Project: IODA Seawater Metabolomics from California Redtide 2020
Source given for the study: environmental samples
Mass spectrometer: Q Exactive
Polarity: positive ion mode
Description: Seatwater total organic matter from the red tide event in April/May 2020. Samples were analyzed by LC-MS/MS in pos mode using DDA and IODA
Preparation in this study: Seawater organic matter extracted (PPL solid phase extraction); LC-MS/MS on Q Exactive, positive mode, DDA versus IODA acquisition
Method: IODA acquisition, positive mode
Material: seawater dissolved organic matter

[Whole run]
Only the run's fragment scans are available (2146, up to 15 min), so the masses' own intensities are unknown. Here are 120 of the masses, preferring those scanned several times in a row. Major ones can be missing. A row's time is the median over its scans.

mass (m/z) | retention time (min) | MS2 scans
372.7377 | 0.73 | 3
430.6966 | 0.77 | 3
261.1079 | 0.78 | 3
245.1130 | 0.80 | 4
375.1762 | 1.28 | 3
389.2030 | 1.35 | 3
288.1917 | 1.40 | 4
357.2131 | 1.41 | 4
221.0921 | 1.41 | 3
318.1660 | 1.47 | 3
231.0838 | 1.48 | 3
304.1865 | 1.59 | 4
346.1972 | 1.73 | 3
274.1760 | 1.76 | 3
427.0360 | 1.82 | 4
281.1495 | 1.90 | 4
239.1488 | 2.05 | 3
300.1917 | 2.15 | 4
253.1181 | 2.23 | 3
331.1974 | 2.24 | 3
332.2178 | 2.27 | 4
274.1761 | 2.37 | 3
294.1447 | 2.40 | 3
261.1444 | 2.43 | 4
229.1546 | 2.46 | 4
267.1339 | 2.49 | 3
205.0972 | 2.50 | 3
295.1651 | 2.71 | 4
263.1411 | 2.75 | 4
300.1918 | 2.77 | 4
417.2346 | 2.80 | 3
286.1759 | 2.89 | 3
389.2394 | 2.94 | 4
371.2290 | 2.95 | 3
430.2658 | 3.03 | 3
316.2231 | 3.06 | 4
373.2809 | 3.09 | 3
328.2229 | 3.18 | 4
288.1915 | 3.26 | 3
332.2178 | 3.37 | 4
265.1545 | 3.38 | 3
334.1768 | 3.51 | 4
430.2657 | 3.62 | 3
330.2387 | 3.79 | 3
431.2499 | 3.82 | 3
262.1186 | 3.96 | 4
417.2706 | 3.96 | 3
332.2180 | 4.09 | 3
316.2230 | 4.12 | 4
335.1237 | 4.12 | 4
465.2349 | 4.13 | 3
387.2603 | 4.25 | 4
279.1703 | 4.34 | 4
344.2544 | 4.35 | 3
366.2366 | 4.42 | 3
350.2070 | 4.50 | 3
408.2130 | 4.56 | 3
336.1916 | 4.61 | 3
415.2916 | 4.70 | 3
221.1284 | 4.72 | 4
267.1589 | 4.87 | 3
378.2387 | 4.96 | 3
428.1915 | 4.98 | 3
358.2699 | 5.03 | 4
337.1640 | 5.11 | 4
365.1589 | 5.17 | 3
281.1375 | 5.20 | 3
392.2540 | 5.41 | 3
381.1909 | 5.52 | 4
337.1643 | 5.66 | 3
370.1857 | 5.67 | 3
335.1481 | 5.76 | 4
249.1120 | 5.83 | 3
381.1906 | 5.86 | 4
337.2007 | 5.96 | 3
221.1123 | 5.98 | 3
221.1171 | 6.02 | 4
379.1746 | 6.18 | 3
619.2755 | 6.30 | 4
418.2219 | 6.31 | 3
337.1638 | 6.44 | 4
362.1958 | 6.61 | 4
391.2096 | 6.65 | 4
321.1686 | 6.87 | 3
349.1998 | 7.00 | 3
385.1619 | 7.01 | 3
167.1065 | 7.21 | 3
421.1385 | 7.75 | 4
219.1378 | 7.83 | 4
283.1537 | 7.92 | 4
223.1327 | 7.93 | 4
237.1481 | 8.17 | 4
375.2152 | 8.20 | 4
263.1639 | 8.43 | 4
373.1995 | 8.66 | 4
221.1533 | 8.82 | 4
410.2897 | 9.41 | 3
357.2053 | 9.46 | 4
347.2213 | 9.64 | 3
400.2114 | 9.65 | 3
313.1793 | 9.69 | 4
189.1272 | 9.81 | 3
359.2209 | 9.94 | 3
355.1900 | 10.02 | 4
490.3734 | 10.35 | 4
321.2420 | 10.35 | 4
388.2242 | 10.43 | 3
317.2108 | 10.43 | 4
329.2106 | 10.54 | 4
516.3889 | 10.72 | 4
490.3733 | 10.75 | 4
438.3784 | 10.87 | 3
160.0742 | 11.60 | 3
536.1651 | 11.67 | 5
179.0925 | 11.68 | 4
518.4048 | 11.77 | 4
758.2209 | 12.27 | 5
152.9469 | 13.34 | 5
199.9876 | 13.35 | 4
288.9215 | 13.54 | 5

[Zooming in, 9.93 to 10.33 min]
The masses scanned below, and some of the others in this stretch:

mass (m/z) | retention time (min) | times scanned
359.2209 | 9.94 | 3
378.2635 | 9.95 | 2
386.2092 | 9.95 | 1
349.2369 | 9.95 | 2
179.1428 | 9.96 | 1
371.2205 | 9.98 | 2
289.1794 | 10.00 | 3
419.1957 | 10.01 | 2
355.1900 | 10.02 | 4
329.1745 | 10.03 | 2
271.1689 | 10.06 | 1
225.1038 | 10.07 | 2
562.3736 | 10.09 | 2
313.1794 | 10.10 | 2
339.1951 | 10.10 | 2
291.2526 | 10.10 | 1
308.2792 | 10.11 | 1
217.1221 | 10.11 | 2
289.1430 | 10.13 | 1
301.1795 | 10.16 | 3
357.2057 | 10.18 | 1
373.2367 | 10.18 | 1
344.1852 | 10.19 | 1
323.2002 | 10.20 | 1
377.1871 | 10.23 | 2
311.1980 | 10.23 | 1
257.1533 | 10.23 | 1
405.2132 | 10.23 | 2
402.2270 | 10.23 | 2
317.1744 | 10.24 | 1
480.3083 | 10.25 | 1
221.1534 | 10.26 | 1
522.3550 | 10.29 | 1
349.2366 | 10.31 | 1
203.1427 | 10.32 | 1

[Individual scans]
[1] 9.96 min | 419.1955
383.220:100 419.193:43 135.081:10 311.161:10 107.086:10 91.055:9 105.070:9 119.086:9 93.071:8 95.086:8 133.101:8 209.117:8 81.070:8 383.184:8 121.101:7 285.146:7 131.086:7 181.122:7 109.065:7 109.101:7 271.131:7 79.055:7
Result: Ion C22H33ClNaO4+, likely [M+Na]+ of C22H33ClO4; structure open. Confidence 0.82.
Annotated peaks: 419.193 = precursor; 383.220 = C22H32NaO4+; 311.161 = C18H24NaO3+; 285.146 = C16H22NaO3+; 271.131 = C15H20NaO3+; 209.117 = C12H17O3+; 181.122 = C11H17O2+; 135.081 = C9H11O+; 133.101 = C10H13+; 131.086 = C10H11+; 121.101 = C9H13+; 119.086 = C9H11+; 109.101 = C8H13+; 109.065 = C7H9O+; 107.086 = C8H11+; 105.070 = C8H9+; 95.086 = C7H11+; 93.071 = C7H9+; 91.055 = C7H7+; 81.070 = C6H9+; 79.055 = C6H7+

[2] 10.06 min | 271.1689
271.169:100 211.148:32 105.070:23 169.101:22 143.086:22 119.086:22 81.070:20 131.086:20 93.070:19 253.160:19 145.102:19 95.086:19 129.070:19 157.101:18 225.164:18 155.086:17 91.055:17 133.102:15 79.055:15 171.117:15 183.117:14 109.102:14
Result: The ion is C18H23O2+. Confidence 1.00.
Annotated peaks: 271.169 = precursor; 253.160 = C18H21O+; 225.164 = C17H21+; 211.148 = C16H19+; 183.117 = C14H15+; 171.117 = C13H15+; 169.101 = C13H13+; 157.101 = C12H13+; 155.086 = C12H11+; 145.102 = C11H13+; 143.086 = C11H11+; 133.102 = C10H13+; 131.086 = C10H11+; 129.070 = C10H9+; 119.086 = C9H11+; 109.102 = C8H13+; 105.070 = C8H9+; 95.086 = C7H11+; 93.070 = C7H9+; 91.055 = C7H7+; 81.070 = C6H9+; 79.055 = C6H7+

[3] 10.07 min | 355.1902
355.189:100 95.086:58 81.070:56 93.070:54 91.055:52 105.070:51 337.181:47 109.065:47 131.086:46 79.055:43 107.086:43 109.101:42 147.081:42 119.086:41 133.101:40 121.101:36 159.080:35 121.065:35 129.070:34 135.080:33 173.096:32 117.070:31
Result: The ion is C22H27O4+. Confidence 0.97.
Annotated peaks: 355.189 = precursor; 337.181 = C22H25O3+; 173.096 = C12H13O+; 159.080 = C11H11O+; 147.081 = C10H11O+; 135.080 = C9H11O+; 133.101 = C10H13+; 131.086 = C10H11+; 129.070 = C10H9+; 121.101 = C9H13+; 121.065 = C8H9O+; 119.086 = C9H11+; 117.070 = C9H9+; 109.101 = C8H13+; 109.065 = C7H9O+; 107.086 = C8H11+; 105.070 = C8H9+; 95.086 = C7H11+; 93.070 = C7H9+; 91.055 = C7H7+; 81.070 = C6H9+; 79.055 = C6H7+

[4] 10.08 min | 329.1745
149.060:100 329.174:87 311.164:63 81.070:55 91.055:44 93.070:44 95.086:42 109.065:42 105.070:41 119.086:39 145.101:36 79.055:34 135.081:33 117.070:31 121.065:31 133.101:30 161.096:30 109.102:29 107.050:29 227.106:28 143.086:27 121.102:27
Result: The ion is C20H25O4+. Confidence 1.00.
Annotated peaks: 329.174 = precursor; 311.164 = C20H23O3+; 227.106 = C15H15O2+; 161.096 = C11H13O+; 149.060 = C9H9O2+; 145.101 = C11H13+; 143.086 = C11H11+; 135.081 = C9H11O+; 133.101 = C10H13+; 121.102 = C9H13+; 121.065 = C8H9O+; 119.086 = C9H11+; 117.070 = C9H9+; 109.102 = C8H13+; 109.065 = C7H9O+; 107.050 = C7H7O+; 105.070 = C8H9+; 95.086 = C7H11+; 93.070 = C7H9+; 91.055 = C7H7+; 81.070 = C6H9+; 79.055 = C6H7+

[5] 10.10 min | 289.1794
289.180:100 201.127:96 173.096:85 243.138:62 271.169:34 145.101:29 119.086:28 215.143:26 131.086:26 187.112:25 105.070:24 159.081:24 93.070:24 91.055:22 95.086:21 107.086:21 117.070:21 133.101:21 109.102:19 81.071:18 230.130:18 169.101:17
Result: The ion is C18H25O3+. Confidence 0.99.
Annotated peaks: 289.180 = precursor; 271.169 = C18H23O2+; 243.138 = C16H19O2+; 230.130 = C15H18O2+•; 215.143 = C15H19O+; 201.127 = C14H17O+; 187.112 = C13H15O+; 173.096 = C12H13O+; 169.101 = C13H13+; 159.081 = C11H11O+; 145.101 = C11H13+; 133.101 = C10H13+; 131.086 = C10H11+; 119.086 = C9H11+; 117.070 = C9H9+; 109.102 = C8H13+; 107.086 = C8H11+; 105.070 = C8H9+; 95.086 = C7H11+; 93.070 = C7H9+; 91.055 = C7H7+; 81.071 = C6H9+

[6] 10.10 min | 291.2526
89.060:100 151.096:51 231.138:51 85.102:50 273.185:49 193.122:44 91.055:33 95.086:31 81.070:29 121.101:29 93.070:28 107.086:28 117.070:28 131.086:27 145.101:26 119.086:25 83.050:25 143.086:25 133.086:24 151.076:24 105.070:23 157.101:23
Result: Tentative composition C16H35O4+. Confidence 0.58.
Possible structures for C16H34O4 [M+H]+ (probability): 2-[2-(2-decoxyethoxy)ethoxy]ethanol, CCCCCCCCCCOCCOCCOCCO: 19%; 2-[2-[2-(3-methylnonoxy)ethoxy]ethoxy]ethanol, CCCCCCC(C)CCOCCOCCOCCO: 4%; something else: 77%
Annotated peaks: 151.096 = C6H15O4+; 121.101 = C9H13+; 119.086 = C9H11+; 107.086 = C8H11+; 105.070 = C8H9+; 95.086 = C7H11+; 93.070 = C7H9+; 91.055 = C7H7+; 85.102 = C6H13+; 83.050 = C5H7O+; 81.070 = C6H9+

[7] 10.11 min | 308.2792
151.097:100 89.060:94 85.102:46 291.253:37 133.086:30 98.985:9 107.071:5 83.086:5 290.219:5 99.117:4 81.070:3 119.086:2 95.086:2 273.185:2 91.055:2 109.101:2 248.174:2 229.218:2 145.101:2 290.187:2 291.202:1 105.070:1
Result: [M+NH4]+ of C16H34O4; a weak lead is 2-[2-(2-decoxyethoxy)ethoxy]ethanol, CCCCCCCCCCOCCOCCOCCO or something close to it. Confidence 0.56. Likely class: Organooxygen compounds.
Annotated peaks: 291.253 = C16H35O4+; 151.097 = C6H15O4+; 107.071 = C4H11O3+; 85.102 = C6H13+; 83.086 = C6H11+

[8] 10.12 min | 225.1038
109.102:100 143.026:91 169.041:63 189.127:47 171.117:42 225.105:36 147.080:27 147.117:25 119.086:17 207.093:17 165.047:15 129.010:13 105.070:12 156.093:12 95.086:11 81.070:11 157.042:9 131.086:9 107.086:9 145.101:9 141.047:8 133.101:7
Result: Ion C13H18ClO+, likely [M+H]+ of C13H17ClO; structure open. Confidence 0.79.
Annotated peaks: 225.105 = precursor; 207.093 = C13H16Cl+; 189.127 = C13H17O+; 171.117 = C13H15+; 169.041 = C9H10ClO+; 165.047 = C10H10Cl+; 157.042 = C8H10ClO+; 147.117 = C11H15+; 147.080 = C10H11O+; 145.101 = C11H13+; 143.026 = C7H8ClO+; 141.047 = C8H10Cl+; 133.101 = C10H13+; 131.086 = C10H11+; 129.010 = C6H6ClO+; 119.086 = C9H11+; 109.102 = C8H13+; 107.086 = C8H11+; 105.070 = C8H9+; 95.086 = C7H11+; 81.070 = C6H9+

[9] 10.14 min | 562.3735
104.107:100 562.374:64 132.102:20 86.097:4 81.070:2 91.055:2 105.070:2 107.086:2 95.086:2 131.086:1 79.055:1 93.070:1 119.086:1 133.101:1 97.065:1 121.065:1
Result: [M+H]+ of C32H51NO7; a weak lead is LDGCC 22:6, CCC=CCC=CCC=CCC=CCC=CCC=CCCC(=O)OCC(O)COC(OCC[N+](C)(C)C)C(=O)[O-] or something close to it. Confidence 0.67. Likely class: Glycerolipids.
Annotated peaks: 562.374 = precursor; 132.102 = C6H14NO2+; 104.107 = C5H14NO+; 86.097 = C5H12N+

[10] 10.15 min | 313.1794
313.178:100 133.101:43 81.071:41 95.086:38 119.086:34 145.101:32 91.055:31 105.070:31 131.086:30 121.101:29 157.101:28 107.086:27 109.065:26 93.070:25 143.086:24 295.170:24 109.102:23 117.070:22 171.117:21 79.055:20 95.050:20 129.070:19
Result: The ion is C20H25O3+. Confidence 1.00.
Annotated peaks: 313.178 = precursor; 295.170 = C20H23O2+; 171.117 = C13H15+; 157.101 = C12H13+; 145.101 = C11H13+; 143.086 = C11H11+; 133.101 = C10H13+; 131.086 = C10H11+; 129.070 = C10H9+; 121.101 = C9H13+; 119.086 = C9H11+; 117.070 = C9H9+; 109.102 = C8H13+; 109.065 = C7H9O+; 107.086 = C8H11+; 105.070 = C8H9+; 95.086 = C7H11+; 95.050 = C6H7O+; 93.070 = C7H9+; 91.055 = C7H7+; 81.071 = C6H9+; 79.055 = C6H7+

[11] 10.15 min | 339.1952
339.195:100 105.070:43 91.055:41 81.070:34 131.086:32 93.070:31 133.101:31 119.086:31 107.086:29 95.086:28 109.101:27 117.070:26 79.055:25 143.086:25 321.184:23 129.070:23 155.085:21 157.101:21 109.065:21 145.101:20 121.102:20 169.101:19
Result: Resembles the [M+H]+ spectrum of Gestoden (C#CC1(O)C=CC2C3CC=C4CC(=O)CCC4C3CCC21CC, m/z 311.2006); the precursor differs by +CO. Likely C22H26O3, observed as [M+H]+. The link is tentative.
Annotated peaks: 339.195 = precursor; 321.184 = C22H25O2+; 169.101 = C13H13+; 157.101 = C12H13+; 155.085 = C12H11+; 145.101 = C11H13+; 143.086 = C11H11+; 133.101 = C10H13+; 131.086 = C10H11+; 129.070 = C10H9+; 121.102 = C9H13+; 119.086 = C9H11+; 117.070 = C9H9+; 109.101 = C8H13+; 109.065 = C7H9O+; 107.086 = C8H11+; 105.070 = C8H9+; 95.086 = C7H11+; 93.070 = C7H9+; 91.055 = C7H7+; 81.070 = C6H9+; 79.055 = C6H7+

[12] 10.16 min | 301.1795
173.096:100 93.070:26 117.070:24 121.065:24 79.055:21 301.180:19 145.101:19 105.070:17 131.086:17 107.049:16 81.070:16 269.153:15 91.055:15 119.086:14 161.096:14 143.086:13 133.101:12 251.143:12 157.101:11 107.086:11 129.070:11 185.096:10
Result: The ion is C19H25O3+. Confidence 1.00.
Annotated peaks: 301.180 = precursor; 269.153 = C18H21O2+; 251.143 = C18H19O+; 185.096 = C13H13O+; 173.096 = C12H13O+; 161.096 = C11H13O+; 157.101 = C12H13+; 145.101 = C11H13+; 143.086 = C11H11+; 133.101 = C10H13+; 131.086 = C10H11+; 129.070 = C10H9+; 121.065 = C8H9O+; 119.086 = C9H11+; 117.070 = C9H9+; 107.086 = C8H11+; 107.049 = C7H7O+; 105.070 = C8H9+; 93.070 = C7H9+; 91.055 = C7H7+; 81.070 = C6H9+; 79.055 = C6H7+

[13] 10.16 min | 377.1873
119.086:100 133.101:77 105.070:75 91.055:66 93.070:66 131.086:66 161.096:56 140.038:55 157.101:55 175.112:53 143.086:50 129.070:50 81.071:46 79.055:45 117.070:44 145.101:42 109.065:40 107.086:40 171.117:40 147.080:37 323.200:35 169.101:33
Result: Level 4: C22H30ClO3+.
Annotated peaks: 323.200 = C22H27O2+; 175.112 = C12H15O+; 171.117 = C13H15+; 169.101 = C13H13+; 161.096 = C11H13O+; 157.101 = C12H13+; 147.080 = C10H11O+; 145.101 = C11H13+; 143.086 = C11H11+; 133.101 = C10H13+; 131.086 = C10H11+; 129.070 = C10H9+; 119.086 = C9H11+; 117.070 = C9H9+; 109.065 = C7H9O+; 107.086 = C8H11+; 105.070 = C8H9+; 93.070 = C7H9+; 91.055 = C7H7+; 81.071 = C6H9+; 79.055 = C6H7+

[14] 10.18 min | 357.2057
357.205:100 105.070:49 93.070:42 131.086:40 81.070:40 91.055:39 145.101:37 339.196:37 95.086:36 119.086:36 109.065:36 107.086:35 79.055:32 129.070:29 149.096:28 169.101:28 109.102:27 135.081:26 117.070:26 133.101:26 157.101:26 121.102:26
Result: The ion is C22H29O4+. Confidence 1.00.
Annotated peaks: 357.205 = precursor; 339.196 = C22H27O3+; 169.101 = C13H13+; 157.101 = C12H13+; 149.096 = C10H13O+; 145.101 = C11H13+; 135.081 = C9H11O+; 133.101 = C10H13+; 131.086 = C10H11+; 129.070 = C10H9+; 121.102 = C9H13+; 119.086 = C9H11+; 117.070 = C9H9+; 109.102 = C8H13+; 109.065 = C7H9O+; 107.086 = C8H11+; 105.070 = C8H9+; 95.086 = C7H11+; 93.070 = C7H9+; 91.055 = C7H7+; 81.070 = C6H9+; 79.055 = C6H7+

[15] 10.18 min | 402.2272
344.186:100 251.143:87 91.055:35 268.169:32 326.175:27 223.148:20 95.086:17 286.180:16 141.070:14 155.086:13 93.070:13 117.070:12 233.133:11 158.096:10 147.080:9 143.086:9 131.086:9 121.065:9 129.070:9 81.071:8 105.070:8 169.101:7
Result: The ion is C23H32NO5+. Confidence 0.95.
Annotated peaks: 344.186 = C20H26NO4+; 326.175 = C20H24NO3+; 286.180 = C18H24NO2+; 268.169 = C18H22NO+; 251.143 = C18H19O+; 223.148 = C17H19+; 169.101 = C13H13+; 158.096 = C11H12N+; 155.086 = C12H11+; 147.080 = C10H11O+; 143.086 = C11H11+; 141.070 = C11H9+; 131.086 = C10H11+; 129.070 = C10H9+; 121.065 = C8H9O+; 117.070 = C9H9+; 105.070 = C8H9+; 95.086 = C7H11+; 93.070 = C7H9+; 91.055 = C7H7+; 81.071 = C6H9+

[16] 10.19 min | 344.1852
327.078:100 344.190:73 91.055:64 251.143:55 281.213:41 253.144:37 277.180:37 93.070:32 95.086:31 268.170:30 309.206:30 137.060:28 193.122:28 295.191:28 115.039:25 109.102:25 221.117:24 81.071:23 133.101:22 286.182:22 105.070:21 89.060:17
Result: By mass alone: 133.101 C10H13+, 115.039 C5H7O3+, 109.102 C8H13+, 105.070 C8H9+, 95.086 C7H11+, 93.070 C7H9+, 91.055 C7H7+, 81.071 C6H9+. Often a marker: 91.055 (benzyl or tropylium); isomers are possible. No confident formula. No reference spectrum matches.

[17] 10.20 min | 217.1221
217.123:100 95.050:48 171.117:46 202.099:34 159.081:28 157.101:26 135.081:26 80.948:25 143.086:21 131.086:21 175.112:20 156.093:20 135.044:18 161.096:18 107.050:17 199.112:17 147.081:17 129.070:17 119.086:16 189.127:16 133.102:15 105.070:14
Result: The ion is C14H17O2+. Confidence 1.00.
Annotated peaks: 217.123 = precursor; 202.099 = C13H14O2+•; 199.112 = C14H15O+; 189.127 = C13H17O+; 175.112 = C12H15O+; 171.117 = C13H15+; 161.096 = C11H13O+; 159.081 = C11H11O+; 157.101 = C12H13+; 156.093 = C12H12+•; 147.081 = C10H11O+; 143.086 = C11H11+; 135.081 = C9H11O+; 135.044 = C8H7O2+; 133.102 = C10H13+; 131.086 = C10H11+; 129.070 = C10H9+; 119.086 = C9H11+; 107.050 = C7H7O+; 105.070 = C8H9+; 95.050 = C6H7O+

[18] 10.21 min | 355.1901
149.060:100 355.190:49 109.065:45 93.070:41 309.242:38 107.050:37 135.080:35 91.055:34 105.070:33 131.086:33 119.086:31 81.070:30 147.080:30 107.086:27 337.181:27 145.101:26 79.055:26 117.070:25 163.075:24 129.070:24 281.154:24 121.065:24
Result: The ion is C22H27O4+. Confidence 1.00.
Annotated peaks: 355.190 = precursor; 337.181 = C22H25O3+; 281.154 = C19H21O2+; 163.075 = C10H11O2+; 149.060 = C9H9O2+; 147.080 = C10H11O+; 145.101 = C11H13+; 135.080 = C9H11O+; 131.086 = C10H11+; 129.070 = C10H9+; 121.065 = C8H9O+; 119.086 = C9H11+; 117.070 = C9H9+; 109.065 = C7H9O+; 107.086 = C8H11+; 107.050 = C7H7O+; 105.070 = C8H9+; 93.070 = C7H9+; 91.055 = C7H7+; 81.070 = C6H9+; 79.055 = C6H7+

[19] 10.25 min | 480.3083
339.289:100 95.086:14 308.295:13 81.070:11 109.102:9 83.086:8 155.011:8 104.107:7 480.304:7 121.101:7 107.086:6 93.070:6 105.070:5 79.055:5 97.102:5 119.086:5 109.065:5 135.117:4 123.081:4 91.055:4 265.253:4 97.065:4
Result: [M+H]+ of LPE 18:1, C23H46NO7P (rule-based lipid annotation).
Annotated peaks: 480.304 = precursor; 339.289 = C21H39O3+; 308.295 = C20H38NO+; 265.253 = C18H33O+; 155.011 = C3H8O5P+; 135.117 = C10H15+; 123.081 = C8H11O+; 121.101 = C9H13+; 119.086 = C9H11+; 109.102 = C8H13+; 109.065 = C7H9O+; 107.086 = C8H11+; 105.070 = C8H9+; 97.102 = C7H13+; 95.086 = C7H11+; 93.070 = C7H9+; 91.055 = C7H7+; 83.086 = C6H11+; 81.070 = C6H9+; 79.055 = C6H7+

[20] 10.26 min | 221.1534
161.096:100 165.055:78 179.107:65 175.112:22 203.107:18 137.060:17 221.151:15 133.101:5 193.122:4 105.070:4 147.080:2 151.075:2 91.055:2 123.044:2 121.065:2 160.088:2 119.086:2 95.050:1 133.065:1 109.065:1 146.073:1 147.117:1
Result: Ion C14H21O2+, likely [M+H]+ of C14H20O2; structure open. Confidence 0.72.
Annotated peaks: 221.151 = precursor; 193.122 = C12H17O2+; 179.107 = C11H15O2+; 175.112 = C12H15O+; 161.096 = C11H13O+; 137.060 = C8H9O2+; 133.101 = C10H13+

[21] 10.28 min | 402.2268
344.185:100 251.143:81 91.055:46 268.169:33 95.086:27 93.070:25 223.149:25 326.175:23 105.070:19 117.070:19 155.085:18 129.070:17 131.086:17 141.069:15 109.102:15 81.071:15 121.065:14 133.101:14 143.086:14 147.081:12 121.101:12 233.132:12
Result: The ion is C23H32NO5+. Confidence 0.95.
Annotated peaks: 344.185 = C20H26NO4+; 326.175 = C20H24NO3+; 268.169 = C18H22NO+; 251.143 = C18H19O+; 223.149 = C17H19+; 155.085 = C12H11+; 147.081 = C10H11O+; 143.086 = C11H11+; 141.069 = C11H9+; 133.101 = C10H13+; 131.086 = C10H11+; 129.070 = C10H9+; 121.101 = C9H13+; 121.065 = C8H9O+; 117.070 = C9H9+; 109.102 = C8H13+; 105.070 = C8H9+; 95.086 = C7H11+; 93.070 = C7H9+; 91.055 = C7H7+; 81.071 = C6H9+

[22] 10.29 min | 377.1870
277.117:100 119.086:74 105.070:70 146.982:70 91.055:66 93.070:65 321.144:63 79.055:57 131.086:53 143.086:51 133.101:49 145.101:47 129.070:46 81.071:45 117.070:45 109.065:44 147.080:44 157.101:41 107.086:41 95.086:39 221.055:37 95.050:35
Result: By mass alone: 157.101 C12H13+, 145.101 C11H13+, 143.086 C11H11+, 133.101 C10H13+, 131.086 C10H11+, 129.070 C10H9+, 119.086 C9H11+, 117.070 C9H9+, 109.065 C7H9O+, 107.086 C8H11+, 105.070 C8H9+, 95.086 C7H11+, 95.050 C6H7O+, 93.070 C7H9+, 91.055 C7H7+, 81.071 C6H9+, 79.055 C6H7+. Often a marker: 91.055 (benzyl or tropylium); isomers are possible. No confident formula. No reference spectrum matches.

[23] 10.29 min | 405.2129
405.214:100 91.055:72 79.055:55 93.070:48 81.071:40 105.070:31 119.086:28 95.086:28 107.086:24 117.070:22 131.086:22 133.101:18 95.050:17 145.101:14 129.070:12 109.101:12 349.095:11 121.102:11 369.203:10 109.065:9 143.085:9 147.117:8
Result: By mass alone: 147.117 C11H15+, 145.101 C11H13+, 143.085 C11H11+, 133.101 C10H13+, 131.086 C10H11+, 129.070 C10H9+, 121.102 C9H13+, 119.086 C9H11+, 117.070 C9H9+, 109.101 C8H13+, 109.065 C7H9O+, 107.086 C8H11+, 105.070 C8H9+, 95.086 C7H11+, 95.050 C6H7O+, 93.070 C7H9+, 91.055 C7H7+, 81.071 C6H9+, 79.055 C6H7+. Often a marker: 91.055 (benzyl or tropylium); isomers are possible. Formula candidates: C20H29N4O5+, score 0.30; C19H33O9+, score 0.29. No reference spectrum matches. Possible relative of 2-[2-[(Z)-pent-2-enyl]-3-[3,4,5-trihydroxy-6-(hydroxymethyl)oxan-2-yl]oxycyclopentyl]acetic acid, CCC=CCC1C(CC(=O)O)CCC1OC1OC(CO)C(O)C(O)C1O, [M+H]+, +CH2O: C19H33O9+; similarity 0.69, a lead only.

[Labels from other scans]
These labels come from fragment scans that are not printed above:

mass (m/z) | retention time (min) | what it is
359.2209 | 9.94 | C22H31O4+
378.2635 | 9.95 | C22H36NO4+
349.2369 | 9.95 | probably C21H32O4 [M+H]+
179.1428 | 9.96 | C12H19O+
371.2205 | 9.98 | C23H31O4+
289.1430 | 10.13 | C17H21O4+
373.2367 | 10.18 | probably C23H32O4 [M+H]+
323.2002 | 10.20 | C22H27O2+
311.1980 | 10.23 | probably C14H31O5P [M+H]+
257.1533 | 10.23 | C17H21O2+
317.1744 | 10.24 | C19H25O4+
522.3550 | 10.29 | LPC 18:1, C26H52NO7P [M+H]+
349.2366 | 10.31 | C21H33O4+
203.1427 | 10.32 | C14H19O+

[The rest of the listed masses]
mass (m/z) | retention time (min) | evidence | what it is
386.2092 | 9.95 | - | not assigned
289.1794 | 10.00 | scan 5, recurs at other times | C18H25O3+ (perhaps background, or a peak's tail)
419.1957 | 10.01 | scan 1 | probably C22H33ClO4 [M+Na]+
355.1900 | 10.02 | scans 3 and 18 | C22H27O4+
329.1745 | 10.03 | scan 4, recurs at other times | C20H25O4+ (perhaps background, or a peak's tail)
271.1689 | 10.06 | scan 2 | C18H23O2+
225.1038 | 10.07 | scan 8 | probably C13H17ClO [M+H]+
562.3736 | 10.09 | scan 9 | tentatively LDGCC 22:6 or an isomer, C32H51NO7 [M+H]+
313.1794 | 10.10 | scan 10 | C20H25O3+
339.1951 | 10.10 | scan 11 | probably C22H26O3 [M+H]+
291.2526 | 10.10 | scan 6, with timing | probably [M+H]+ of the molecule that gives 308.2792 (tentatively 2-[2-(2-decoxyethoxy)ethoxy]ethanol or an isomer), usually a lab contaminant
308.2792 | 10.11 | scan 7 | tentatively 2-[2-(2-decoxyethoxy)ethoxy]ethanol or an isomer, C16H34O4 [M+NH4]+, usually a lab contaminant
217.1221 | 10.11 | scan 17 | C14H17O2+
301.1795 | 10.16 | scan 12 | C19H25O3+
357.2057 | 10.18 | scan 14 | C22H29O4+
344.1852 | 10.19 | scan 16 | not assigned
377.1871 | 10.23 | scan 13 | C22H30ClO3+
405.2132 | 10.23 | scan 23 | not assigned
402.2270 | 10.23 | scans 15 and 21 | C23H32NO5+
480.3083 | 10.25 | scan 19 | LPE 18:1, C23H46NO7P [M+H]+
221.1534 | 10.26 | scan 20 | probably C14H20O2 [M+H]+

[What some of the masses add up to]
- At 10.11 min, 2 masses probably come from one molecule, tentatively 2-[2-(2-decoxyethoxy)ethoxy]ethanol or an isomer (C16H34O4), usually a lab contaminant: 308.2792 [M+NH4]+ and 291.2526 [M+H]+.